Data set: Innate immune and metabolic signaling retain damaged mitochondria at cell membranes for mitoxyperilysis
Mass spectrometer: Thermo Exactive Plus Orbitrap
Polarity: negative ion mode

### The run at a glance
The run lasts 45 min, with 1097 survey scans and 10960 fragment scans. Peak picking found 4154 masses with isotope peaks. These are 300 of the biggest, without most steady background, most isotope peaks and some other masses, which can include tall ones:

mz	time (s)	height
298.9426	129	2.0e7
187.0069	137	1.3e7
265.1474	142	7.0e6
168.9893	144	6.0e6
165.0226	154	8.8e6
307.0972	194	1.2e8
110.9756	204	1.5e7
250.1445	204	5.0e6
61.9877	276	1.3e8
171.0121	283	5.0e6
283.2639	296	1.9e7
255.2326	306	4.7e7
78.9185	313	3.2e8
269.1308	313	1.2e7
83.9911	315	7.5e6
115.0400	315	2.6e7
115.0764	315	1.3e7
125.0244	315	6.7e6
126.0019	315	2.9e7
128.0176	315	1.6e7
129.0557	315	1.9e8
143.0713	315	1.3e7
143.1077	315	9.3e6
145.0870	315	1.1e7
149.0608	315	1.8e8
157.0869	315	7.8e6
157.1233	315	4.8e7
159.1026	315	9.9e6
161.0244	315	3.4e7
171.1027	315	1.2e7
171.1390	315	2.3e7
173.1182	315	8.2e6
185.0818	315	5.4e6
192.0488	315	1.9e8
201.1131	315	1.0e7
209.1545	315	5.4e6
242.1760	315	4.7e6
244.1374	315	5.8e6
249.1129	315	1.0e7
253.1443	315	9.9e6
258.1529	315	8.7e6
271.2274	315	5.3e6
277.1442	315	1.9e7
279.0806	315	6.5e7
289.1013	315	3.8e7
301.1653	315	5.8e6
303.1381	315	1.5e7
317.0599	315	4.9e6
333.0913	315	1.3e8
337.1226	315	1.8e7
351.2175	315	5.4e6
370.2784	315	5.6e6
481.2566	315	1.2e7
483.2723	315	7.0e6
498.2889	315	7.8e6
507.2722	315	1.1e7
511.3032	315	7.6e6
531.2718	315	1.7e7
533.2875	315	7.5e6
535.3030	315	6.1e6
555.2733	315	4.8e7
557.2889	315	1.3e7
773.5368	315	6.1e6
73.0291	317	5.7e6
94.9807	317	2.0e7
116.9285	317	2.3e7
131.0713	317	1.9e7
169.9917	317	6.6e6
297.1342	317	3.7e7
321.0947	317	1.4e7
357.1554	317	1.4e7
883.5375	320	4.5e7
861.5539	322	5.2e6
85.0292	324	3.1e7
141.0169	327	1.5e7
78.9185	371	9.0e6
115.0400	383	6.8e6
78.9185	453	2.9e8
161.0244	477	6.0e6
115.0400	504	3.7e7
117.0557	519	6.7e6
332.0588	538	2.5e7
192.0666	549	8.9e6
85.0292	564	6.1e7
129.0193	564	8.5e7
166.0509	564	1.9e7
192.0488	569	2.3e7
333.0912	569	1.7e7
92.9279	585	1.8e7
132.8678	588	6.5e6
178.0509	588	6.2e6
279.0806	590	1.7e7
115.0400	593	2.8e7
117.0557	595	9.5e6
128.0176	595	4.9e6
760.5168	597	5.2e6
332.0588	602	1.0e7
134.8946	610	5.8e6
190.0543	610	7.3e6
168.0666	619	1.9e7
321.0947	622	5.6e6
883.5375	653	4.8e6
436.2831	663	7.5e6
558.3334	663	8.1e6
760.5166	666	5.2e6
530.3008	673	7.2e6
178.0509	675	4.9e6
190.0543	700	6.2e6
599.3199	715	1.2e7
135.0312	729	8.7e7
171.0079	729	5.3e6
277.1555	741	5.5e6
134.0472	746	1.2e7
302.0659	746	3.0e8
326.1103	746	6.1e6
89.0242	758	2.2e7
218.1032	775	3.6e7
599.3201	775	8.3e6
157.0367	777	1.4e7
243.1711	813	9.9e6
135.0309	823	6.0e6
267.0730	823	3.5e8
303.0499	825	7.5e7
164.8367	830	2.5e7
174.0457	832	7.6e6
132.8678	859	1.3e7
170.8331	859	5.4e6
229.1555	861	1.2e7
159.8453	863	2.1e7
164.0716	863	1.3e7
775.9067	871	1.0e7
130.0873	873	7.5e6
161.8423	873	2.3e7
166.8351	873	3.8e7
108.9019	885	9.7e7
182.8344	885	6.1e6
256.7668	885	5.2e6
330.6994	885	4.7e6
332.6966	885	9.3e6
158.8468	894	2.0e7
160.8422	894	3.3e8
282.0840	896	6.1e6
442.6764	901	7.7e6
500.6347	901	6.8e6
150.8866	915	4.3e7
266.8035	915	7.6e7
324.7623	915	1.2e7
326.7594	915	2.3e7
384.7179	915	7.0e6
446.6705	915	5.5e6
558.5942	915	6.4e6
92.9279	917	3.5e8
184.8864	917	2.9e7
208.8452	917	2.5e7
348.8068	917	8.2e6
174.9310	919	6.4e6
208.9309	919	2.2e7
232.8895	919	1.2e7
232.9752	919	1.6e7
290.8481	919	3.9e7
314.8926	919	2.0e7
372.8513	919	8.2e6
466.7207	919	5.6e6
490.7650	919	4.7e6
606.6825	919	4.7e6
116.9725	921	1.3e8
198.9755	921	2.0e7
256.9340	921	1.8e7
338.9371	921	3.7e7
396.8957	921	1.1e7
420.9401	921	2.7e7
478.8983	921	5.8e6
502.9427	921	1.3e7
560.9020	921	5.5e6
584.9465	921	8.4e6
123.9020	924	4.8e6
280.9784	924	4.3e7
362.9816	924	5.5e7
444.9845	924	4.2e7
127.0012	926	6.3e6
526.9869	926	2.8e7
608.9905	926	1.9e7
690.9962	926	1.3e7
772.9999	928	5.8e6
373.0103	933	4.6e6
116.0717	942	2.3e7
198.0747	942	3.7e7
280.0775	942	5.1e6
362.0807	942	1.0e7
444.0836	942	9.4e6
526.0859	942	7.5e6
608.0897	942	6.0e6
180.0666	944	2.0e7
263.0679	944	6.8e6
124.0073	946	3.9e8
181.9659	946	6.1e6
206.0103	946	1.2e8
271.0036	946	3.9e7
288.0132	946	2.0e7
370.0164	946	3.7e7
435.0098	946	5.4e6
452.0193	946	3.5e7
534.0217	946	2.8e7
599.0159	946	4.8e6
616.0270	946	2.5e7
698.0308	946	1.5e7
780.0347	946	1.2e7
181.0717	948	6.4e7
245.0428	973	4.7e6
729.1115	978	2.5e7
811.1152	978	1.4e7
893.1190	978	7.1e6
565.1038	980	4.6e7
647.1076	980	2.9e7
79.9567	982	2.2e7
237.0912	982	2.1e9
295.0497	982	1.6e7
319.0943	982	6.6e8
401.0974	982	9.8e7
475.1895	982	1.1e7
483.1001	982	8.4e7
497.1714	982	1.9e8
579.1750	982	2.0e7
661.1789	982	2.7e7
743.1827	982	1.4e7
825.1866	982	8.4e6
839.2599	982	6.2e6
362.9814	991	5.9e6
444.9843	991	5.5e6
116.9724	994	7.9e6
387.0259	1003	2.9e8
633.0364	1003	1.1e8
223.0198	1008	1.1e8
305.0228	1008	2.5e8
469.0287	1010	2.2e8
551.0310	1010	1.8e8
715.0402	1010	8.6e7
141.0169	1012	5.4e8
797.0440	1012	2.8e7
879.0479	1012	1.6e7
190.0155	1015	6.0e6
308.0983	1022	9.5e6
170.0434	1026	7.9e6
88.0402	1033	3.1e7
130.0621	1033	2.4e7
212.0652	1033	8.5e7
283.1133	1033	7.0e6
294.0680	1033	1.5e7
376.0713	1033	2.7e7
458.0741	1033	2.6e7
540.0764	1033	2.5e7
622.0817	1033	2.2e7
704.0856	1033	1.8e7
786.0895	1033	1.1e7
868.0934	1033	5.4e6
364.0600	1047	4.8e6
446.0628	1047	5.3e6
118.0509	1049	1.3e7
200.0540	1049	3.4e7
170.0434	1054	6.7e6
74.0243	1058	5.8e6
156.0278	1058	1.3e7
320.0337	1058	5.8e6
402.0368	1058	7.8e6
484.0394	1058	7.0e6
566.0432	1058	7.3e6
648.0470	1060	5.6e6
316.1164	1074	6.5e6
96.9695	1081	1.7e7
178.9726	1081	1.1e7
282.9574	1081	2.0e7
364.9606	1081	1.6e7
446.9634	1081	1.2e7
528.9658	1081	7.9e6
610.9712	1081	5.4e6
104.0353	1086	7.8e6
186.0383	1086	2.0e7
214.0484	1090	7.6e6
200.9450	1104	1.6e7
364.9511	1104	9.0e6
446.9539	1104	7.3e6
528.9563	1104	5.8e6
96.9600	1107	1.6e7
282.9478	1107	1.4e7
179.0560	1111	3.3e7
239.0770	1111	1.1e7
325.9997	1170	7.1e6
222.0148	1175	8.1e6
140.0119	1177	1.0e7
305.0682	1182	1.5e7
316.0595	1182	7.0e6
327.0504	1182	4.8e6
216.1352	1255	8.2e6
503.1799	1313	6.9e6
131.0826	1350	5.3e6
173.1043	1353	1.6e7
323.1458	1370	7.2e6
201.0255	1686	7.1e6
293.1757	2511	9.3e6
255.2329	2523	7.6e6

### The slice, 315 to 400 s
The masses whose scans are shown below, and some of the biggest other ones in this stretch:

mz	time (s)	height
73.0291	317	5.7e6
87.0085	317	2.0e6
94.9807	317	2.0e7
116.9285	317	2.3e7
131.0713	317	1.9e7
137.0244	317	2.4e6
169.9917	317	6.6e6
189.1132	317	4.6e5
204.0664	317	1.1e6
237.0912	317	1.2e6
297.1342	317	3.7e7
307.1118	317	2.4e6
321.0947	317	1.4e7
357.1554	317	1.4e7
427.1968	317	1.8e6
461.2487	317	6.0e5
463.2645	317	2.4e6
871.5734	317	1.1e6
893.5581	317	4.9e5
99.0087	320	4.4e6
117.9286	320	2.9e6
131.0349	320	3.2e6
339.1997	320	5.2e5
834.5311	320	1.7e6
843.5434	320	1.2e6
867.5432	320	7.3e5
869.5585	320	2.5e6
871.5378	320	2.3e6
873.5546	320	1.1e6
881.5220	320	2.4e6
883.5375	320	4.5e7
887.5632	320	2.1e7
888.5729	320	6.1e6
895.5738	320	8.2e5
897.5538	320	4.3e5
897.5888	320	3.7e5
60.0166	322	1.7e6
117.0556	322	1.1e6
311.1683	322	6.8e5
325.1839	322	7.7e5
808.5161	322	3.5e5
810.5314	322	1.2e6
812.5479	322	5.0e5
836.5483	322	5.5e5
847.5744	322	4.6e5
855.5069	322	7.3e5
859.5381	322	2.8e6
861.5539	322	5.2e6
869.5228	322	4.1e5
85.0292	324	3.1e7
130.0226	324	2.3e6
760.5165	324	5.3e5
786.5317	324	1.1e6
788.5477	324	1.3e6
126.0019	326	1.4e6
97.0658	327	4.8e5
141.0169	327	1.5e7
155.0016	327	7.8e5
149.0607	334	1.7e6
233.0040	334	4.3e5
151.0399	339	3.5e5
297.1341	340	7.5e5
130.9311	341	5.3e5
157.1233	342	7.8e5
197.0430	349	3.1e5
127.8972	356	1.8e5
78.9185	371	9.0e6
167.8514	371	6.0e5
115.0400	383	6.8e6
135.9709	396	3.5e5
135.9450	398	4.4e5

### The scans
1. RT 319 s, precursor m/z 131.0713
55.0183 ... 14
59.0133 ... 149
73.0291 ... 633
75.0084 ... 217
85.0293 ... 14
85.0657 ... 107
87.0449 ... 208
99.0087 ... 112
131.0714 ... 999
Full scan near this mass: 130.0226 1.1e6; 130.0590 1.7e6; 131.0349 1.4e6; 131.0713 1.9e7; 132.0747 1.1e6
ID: The ion is C6H11O3-. Confidence 1.00.
Peak assignments:
- 59.0133 C2H3O2- (C4H8O lost)
- 73.0291 C3H5O2- (C3H6O lost)
- 75.0084 C2H3O3- (C4H8 lost)
- 85.0657 C5H9O- (CH2O2 lost)
- 87.0449 C4H7O2- (C2H4O lost)
- 131.0714 C6H11O3- (precursor)

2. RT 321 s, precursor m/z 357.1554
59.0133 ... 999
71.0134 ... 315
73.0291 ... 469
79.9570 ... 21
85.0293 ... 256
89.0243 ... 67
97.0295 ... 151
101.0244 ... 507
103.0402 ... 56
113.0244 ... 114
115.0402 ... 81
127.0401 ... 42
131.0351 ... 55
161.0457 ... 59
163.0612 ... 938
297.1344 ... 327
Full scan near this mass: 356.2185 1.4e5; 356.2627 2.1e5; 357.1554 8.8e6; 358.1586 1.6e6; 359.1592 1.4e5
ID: The ion is C17H25O8-. Confidence 1.00.
Peak assignments:
- 59.0133 C2H3O2-
- 71.0134 C3H3O2-
- 73.0291 C3H5O2-
- 85.0293 C4H5O2-
- 89.0243 C3H5O3-
- 97.0295 C5H5O2-
- 101.0244 C4H5O3-
- 103.0402 C4H7O3-
- 113.0244 C5H5O3-
- 115.0402 C5H7O3-
- 127.0401 C6H7O3-
- 131.0351 C5H7O4-
- 161.0457 C6H9O5-
- 163.0612 C6H11O5-
- 297.1344 C15H21O6- (C2H4O2 lost)

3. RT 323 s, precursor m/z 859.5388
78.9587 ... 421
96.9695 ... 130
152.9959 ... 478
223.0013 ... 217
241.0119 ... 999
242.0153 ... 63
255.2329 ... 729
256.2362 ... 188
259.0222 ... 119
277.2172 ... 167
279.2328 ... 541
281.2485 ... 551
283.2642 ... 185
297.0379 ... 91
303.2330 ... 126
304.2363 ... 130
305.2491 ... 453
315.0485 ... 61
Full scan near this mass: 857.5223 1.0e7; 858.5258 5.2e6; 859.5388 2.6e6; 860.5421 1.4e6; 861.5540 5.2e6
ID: Ion C45H80O13P-, likely [M-H]- of C45H81O13P; structure open. Confidence 0.98.
Peak assignments:
- 78.9587 O3P-
- 96.9695 H2O4P-
- 152.9959 C3H6O5P-
- 223.0013 C6H8O7P-
- 241.0119 C6H10O8P-
- 255.2329 C16H31O2-
- 259.0222 C6H12O9P-
- 277.2172 C18H29O2-
- 279.2328 C18H31O2-
- 281.2485 C18H33O2-
- 283.2642 C18H35O2-
- 297.0379 C9H14O9P-
- 303.2330 C20H31O2-
- 305.2491 C20H33O2-
- 315.0485 C9H16O10P-

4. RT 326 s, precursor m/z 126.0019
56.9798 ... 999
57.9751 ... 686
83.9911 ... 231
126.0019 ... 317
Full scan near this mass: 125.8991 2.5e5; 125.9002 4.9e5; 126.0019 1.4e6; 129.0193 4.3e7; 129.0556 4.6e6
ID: Ion C5H4NOS-, likely [M-H]- of C5H5NOS; structure open. Confidence 0.99.
Structure candidates for C5H5NOS [M-H]-, most likely first:
- 2-sulfanyl-1H-pyridin-4-one, O=c1cc[nH]c(S)c1 (11%)
- 2-Acetylthiazole, CC(=O)c1nccs1 (4%)
- something else (85%)
Peak assignments:
- 56.9798 C2HS- (C3H3NO lost)
- 57.9751 CNS- (C4H4O lost)
- 83.9911 C3H2NS- (C2H2O lost)
- 126.0019 C5H4NOS- (precursor)

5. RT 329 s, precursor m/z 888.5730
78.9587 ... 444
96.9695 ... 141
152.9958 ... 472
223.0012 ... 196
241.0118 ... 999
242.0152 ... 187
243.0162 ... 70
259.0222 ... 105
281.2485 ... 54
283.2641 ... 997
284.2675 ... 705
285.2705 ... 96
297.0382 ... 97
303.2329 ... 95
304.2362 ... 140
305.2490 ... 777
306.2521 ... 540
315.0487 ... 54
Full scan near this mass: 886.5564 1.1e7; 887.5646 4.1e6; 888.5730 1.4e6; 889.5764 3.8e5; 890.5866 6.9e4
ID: Probably PI 38:3, C47H85O13P, as [M-H]-. What was isolated is the M+1 isotope of that ion. Confidence 0.89.

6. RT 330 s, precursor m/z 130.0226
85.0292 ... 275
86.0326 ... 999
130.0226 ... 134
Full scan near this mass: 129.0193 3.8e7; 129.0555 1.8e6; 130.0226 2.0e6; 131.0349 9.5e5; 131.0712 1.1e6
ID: The ion is C5H5O4-. What was isolated is the M+1 isotope of that ion.

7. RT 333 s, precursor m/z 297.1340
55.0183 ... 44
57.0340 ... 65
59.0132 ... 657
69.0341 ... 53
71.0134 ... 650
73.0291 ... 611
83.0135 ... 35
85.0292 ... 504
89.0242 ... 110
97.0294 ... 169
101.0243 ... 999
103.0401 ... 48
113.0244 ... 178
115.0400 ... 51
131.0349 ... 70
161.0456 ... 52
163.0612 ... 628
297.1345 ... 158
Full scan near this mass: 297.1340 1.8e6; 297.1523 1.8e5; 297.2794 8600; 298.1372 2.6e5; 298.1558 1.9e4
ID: Ion C15H21O6-, likely [M-H]- of C15H22O6; structure open. Confidence 0.99.
Peak assignments:
- 55.0183 C3H3O-
- 57.0340 C3H5O-
- 59.0132 C2H3O2-
- 69.0341 C4H5O-
- 71.0134 C3H3O2-
- 73.0291 C3H5O2-
- 85.0292 C4H5O2-
- 89.0242 C3H5O3-
- 97.0294 C5H5O2-
- 101.0243 C4H5O3-
- 103.0401 C4H7O3-
- 113.0244 C5H5O3-
- 115.0400 C5H7O3-
- 131.0349 C5H7O4-
- 161.0456 C6H9O5-
- 163.0612 C6H11O5-
- 297.1345 C15H21O6- (precursor)

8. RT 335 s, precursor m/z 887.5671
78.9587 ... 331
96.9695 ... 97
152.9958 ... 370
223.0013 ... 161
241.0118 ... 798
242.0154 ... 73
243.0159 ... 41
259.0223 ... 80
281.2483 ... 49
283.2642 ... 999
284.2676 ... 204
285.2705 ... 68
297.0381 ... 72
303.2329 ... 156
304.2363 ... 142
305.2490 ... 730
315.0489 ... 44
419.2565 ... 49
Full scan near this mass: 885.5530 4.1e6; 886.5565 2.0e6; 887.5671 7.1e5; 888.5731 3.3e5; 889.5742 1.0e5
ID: PI 18:0_20:3, C47H85O13P, [M-H]-; phosphatidylinositol by its class-specific fragments.
Peak assignments:
- 78.9587 O3P-
- 96.9695 H2O4P-
- 152.9958 C3H6O5P-
- 223.0013 C6H8O7P-
- 241.0118 C6H10O8P-
- 259.0223 C6H12O9P-
- 281.2483 C18H33O2-
- 283.2642 C18H35O2-
- 297.0381 C9H14O9P-
- 303.2329 C20H31O2-
- 305.2490 C20H33O2-
- 315.0489 C9H16O10P-
- 419.2565 C21H40O6P-

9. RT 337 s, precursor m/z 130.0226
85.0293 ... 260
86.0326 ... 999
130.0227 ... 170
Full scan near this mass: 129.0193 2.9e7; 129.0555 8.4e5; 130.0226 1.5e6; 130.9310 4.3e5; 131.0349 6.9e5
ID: The ion is C5H5O4-. What was isolated is the M+1 isotope of that ion.

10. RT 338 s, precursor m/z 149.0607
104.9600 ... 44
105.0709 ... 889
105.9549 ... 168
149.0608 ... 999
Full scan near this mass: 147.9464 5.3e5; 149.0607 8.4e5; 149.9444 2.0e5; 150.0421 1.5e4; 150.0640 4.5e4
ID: Ion C9H9O2-, likely [M-H]- of C9H10O2; structure open. Confidence 0.90.
Peak assignments:
- 105.0709 C8H9- (CO2 lost)
- 149.0608 C9H9O2- (precursor)

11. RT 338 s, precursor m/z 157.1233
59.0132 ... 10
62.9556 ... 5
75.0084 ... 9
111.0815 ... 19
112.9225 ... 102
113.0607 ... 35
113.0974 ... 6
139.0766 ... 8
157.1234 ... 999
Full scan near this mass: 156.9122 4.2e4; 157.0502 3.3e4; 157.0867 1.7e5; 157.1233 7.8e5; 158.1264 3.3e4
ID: Ion C9H17O2-, likely [M-H]- of C9H18O2; structure open.

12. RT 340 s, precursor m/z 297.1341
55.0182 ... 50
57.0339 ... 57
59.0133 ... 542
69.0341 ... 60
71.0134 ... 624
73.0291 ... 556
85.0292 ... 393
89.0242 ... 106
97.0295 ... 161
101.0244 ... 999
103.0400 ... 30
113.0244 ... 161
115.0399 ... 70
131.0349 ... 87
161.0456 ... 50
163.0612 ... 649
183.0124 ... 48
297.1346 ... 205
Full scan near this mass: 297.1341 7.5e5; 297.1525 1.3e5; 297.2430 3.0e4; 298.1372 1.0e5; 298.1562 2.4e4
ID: Ion C15H21O6-, likely [M-H]- of C15H22O6; structure open. Confidence 0.99.
Peak assignments:
- 55.0182 C3H3O-
- 57.0339 C3H5O-
- 59.0133 C2H3O2-
- 69.0341 C4H5O-
- 71.0134 C3H3O2-
- 73.0291 C3H5O2-
- 85.0292 C4H5O2-
- 89.0242 C3H5O3-
- 97.0295 C5H5O2-
- 101.0244 C4H5O3-
- 113.0244 C5H5O3-
- 115.0399 C5H7O3-
- 131.0349 C5H7O4-
- 161.0456 C6H9O5-
- 163.0612 C6H11O5-
- 297.1346 C15H21O6- (precursor)

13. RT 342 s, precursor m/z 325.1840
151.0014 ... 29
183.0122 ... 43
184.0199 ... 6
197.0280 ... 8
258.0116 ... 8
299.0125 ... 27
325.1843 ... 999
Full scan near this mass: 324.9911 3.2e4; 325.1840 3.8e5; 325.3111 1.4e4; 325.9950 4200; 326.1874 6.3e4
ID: Ion formula probably C18H29O3S-. This spectrum alone may not be enough to confirm it.

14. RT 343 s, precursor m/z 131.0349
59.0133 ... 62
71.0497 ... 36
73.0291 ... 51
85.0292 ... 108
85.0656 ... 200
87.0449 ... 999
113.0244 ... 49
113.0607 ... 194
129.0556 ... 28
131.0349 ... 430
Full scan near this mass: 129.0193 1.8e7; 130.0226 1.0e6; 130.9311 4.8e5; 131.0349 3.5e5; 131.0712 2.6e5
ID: The ion is C5H7O4-. Confidence 1.00.
Peak assignments:
- 59.0133 C2H3O2- (C3H4O2 lost)
- 73.0291 C3H5O2- (C2H2O2 lost)
- 85.0292 C4H5O2- (CH2O2 lost)
- 87.0449 C4H7O2- (CO2 lost)
- 113.0244 C5H5O3- (H2O lost)
- 131.0349 C5H7O4- (precursor)

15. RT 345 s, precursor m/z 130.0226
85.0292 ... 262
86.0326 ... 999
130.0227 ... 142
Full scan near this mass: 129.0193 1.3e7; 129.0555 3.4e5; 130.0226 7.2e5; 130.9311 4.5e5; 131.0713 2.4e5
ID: The ion is C5H5O4-. What was isolated is the M+1 isotope of that ion.

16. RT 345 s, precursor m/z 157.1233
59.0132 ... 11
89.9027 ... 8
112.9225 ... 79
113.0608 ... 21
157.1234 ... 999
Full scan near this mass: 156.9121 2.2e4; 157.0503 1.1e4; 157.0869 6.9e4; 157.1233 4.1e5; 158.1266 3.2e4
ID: Ion formula probably C9H17O2-.

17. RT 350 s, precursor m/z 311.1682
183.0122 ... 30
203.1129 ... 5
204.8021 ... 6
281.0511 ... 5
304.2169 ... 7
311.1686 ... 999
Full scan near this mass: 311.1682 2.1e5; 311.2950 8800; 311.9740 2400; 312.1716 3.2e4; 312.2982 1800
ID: Ion formula probably C17H27O3S-. Confidence 0.59.
Structure candidates for C17H28O3S [M-H]-, most likely first:
- 4-undecylbenzenesulfonic acid, CCCCCCCCCCCc1ccc(S(=O)(=O)O)cc1 (12%)
- 4-undecan-3-ylbenzenesulfonic acid, CCCCCCCCC(CC)c1ccc(S(=O)(=O)O)cc1 (5%)
- something else (83%)
Peak assignments:
- 183.0122 C8H7O3S-
- 311.1686 C17H27O3S- (precursor)

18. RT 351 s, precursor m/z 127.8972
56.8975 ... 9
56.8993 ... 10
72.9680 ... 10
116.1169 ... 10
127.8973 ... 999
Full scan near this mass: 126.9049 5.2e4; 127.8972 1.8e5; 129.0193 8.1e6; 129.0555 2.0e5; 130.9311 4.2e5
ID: Likely inorganic or metal-containing ion. Confidence 0.65.

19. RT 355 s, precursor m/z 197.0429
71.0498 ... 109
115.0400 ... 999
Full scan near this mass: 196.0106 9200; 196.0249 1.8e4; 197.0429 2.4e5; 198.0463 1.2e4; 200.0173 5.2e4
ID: Reads as magnesium adduct ion (MgC9H10O2Na-). Confidence 0.53.

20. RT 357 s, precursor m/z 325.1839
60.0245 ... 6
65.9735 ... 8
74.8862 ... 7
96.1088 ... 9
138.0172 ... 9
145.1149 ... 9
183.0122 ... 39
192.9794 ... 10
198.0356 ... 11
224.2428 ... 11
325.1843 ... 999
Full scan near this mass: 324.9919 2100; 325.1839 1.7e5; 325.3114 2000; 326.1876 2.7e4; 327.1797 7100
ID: Ion formula probably C18H29O3S-.

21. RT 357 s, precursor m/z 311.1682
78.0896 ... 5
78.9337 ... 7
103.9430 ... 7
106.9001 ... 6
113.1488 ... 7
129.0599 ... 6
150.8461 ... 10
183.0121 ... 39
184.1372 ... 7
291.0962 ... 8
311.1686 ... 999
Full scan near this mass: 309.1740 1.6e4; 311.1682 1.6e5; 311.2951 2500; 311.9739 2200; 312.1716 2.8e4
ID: Ion formula probably C17H27O3S-.

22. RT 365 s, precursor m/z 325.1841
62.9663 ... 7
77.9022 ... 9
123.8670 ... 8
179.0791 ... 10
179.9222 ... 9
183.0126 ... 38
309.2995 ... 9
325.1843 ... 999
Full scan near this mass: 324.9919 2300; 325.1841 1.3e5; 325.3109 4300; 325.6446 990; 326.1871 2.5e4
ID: Ion C18H29O3S-, likely [M-H]- of C18H30O3S; structure open.

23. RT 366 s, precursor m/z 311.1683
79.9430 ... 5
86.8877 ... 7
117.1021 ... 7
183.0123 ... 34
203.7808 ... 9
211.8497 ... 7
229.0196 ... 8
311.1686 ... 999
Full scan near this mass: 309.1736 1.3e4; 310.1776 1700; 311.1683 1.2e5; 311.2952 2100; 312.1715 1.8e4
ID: Ion formula probably C17H27O3S-.

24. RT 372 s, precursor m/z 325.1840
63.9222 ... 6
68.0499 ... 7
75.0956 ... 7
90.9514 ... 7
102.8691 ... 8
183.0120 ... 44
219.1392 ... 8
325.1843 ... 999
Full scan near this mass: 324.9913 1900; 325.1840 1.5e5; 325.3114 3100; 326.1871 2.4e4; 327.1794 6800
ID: Ion C18H29O3S-, likely [M-H]- of C18H30O3S; structure open. Confidence 0.80. Class: Benzene and substituted derivatives.
Structure candidates for C18H30O3S [M-H]-, most likely first:
- 2-dodecylbenzenesulfonic acid, CCCCCCCCCCCCc1ccccc1S(=O)(=O)O (28%)
- 4-dodecan-3-ylbenzenesulfonic acid, CCCCCCCCCC(CC)c1ccc(S(=O)(=O)O)cc1 (5%)
- Dodecylbenzenesulfonic acid, CCCCCCCCCCCCc1ccc(S(=O)(=O)O)cc1 (5%)
- something else (62%)
Peak assignments:
- 183.0120 C8H7O3S-
- 219.1392 C14H19O2-
- 325.1843 C18H29O3S- (precursor)

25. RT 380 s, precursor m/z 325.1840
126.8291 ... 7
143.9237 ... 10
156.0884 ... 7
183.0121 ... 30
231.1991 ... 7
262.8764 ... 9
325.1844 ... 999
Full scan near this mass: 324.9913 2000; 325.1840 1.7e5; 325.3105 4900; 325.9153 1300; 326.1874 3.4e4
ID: Ion formula probably C18H29O3S-. A better scan would help confirm this.

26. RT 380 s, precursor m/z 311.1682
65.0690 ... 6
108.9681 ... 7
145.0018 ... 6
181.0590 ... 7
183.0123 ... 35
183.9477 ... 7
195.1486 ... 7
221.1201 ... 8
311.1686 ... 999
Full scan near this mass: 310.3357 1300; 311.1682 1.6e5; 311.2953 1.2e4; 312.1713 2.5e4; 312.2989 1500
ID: Ion formula probably C17H27O3S-.

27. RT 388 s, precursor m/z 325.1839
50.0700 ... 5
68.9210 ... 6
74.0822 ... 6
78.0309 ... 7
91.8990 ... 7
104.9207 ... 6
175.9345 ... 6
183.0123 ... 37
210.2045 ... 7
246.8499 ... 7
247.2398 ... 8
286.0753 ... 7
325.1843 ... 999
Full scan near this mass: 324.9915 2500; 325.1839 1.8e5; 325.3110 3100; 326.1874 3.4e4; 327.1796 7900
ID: Tentative formulas, best first: C18H29O3S- 0.15.

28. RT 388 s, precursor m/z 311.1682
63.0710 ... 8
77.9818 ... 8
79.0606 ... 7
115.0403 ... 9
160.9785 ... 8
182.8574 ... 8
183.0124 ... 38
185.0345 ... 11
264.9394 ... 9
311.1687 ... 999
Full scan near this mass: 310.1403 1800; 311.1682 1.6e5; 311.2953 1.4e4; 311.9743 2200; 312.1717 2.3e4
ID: [M-H]- of C17H28O3S; a weak lead is C11-LAS, CCCCCCC(CCCC)c1ccc(S(=O)(=O)O)cc1 or something close to it.

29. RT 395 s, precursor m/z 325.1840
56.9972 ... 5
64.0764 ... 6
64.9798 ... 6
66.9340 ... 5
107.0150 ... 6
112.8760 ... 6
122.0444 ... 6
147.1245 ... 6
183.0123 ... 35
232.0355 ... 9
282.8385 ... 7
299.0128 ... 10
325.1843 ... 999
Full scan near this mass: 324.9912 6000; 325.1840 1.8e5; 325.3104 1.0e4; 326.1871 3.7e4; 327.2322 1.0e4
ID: Tentative formulas, best first: C18H29O3S- 0.22. By mass alone: 147.1245 C5H15N4O-.

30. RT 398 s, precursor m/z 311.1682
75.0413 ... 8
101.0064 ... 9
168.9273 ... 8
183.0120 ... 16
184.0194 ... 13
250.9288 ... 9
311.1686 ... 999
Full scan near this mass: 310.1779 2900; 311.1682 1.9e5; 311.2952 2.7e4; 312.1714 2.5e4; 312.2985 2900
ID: Ion formula probably C17H27O3S-. Confidence 0.59.
Structure candidates for C17H28O3S [M-H]-, most likely first:
- 4-undecan-2-ylbenzenesulfonic acid, CCCCCCCCCC(C)c1ccc(S(=O)(=O)O)cc1 (22%)
- 4-undecylbenzenesulfonic acid, CCCCCCCCCCCc1ccc(S(=O)(=O)O)cc1 (10%)
- 4-undecan-3-ylbenzenesulfonic acid, CCCCCCCCC(CC)c1ccc(S(=O)(=O)O)cc1 (4%)
- C11-LAS, CCCCCCC(CCCC)c1ccc(S(=O)(=O)O)cc1 (3%)
- something else (61%)
Peak assignments:
- 101.0064 C4H5OS-
- 183.0120 C8H7O3S-
- 184.0194 C8H8O3S-•
- 311.1686 C17H27O3S- (precursor)

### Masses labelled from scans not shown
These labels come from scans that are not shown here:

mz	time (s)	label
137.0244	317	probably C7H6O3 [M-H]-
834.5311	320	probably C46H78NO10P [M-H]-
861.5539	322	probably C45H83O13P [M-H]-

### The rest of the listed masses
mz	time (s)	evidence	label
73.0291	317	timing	probably an in-source fragment of the molecule that gives 131.0713 (C6H11O3-)
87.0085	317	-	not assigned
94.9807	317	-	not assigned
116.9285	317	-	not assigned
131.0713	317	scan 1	C6H11O3-
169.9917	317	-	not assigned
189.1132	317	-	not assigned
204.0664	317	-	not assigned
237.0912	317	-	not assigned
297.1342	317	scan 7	probably C15H22O6 [M-H]-
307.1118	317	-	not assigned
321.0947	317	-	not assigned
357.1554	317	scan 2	C17H25O8-
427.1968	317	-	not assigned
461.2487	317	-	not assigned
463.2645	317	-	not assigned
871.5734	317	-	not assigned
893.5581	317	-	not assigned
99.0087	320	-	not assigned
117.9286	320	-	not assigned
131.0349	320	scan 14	C5H7O4-
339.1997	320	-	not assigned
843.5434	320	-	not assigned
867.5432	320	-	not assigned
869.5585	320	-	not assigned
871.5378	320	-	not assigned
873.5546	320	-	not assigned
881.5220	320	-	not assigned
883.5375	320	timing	probably [M+Na-2H]- of the molecule that gives 861.5539 (C45H83O13P)
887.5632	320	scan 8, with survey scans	probably an isotope peak of 885.5526, and not the ion that its scan alone suggests
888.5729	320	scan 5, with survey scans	probably an isotope peak of 885.5526
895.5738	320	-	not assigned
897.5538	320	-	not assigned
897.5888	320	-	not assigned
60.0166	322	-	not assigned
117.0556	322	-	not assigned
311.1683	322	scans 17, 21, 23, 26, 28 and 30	tentatively C11-LAS or an isomer, C17H28O3S [M-H]-, usually a lab contaminant
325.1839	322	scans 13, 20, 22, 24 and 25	probably C18H30O3S [M-H]-
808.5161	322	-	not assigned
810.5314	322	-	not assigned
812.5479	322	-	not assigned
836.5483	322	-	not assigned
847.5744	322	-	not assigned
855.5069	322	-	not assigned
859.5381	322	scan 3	probably C45H81O13P [M-H]-
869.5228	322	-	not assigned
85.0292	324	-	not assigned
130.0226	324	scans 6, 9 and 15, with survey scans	probably an isotope peak of 129.0193
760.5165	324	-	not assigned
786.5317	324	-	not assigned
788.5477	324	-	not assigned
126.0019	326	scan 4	probably C5H5NOS [M-H]-
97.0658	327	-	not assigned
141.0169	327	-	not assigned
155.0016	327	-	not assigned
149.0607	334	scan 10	probably C9H10O2 [M-H]-
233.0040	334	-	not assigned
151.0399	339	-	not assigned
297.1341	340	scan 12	probably C15H22O6 [M-H]-
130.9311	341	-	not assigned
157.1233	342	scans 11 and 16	probably C9H18O2 [M-H]-
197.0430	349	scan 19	probably a magnesium adduct ion
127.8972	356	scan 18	probably an inorganic or metal-containing ion
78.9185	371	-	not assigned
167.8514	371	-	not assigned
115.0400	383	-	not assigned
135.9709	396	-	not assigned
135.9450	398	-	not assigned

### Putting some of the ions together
- At 322 s, 2 masses probably come from one molecule, C45H83O13P: 861.5539 [M-H]- and 883.5375 [M+Na-2H]-.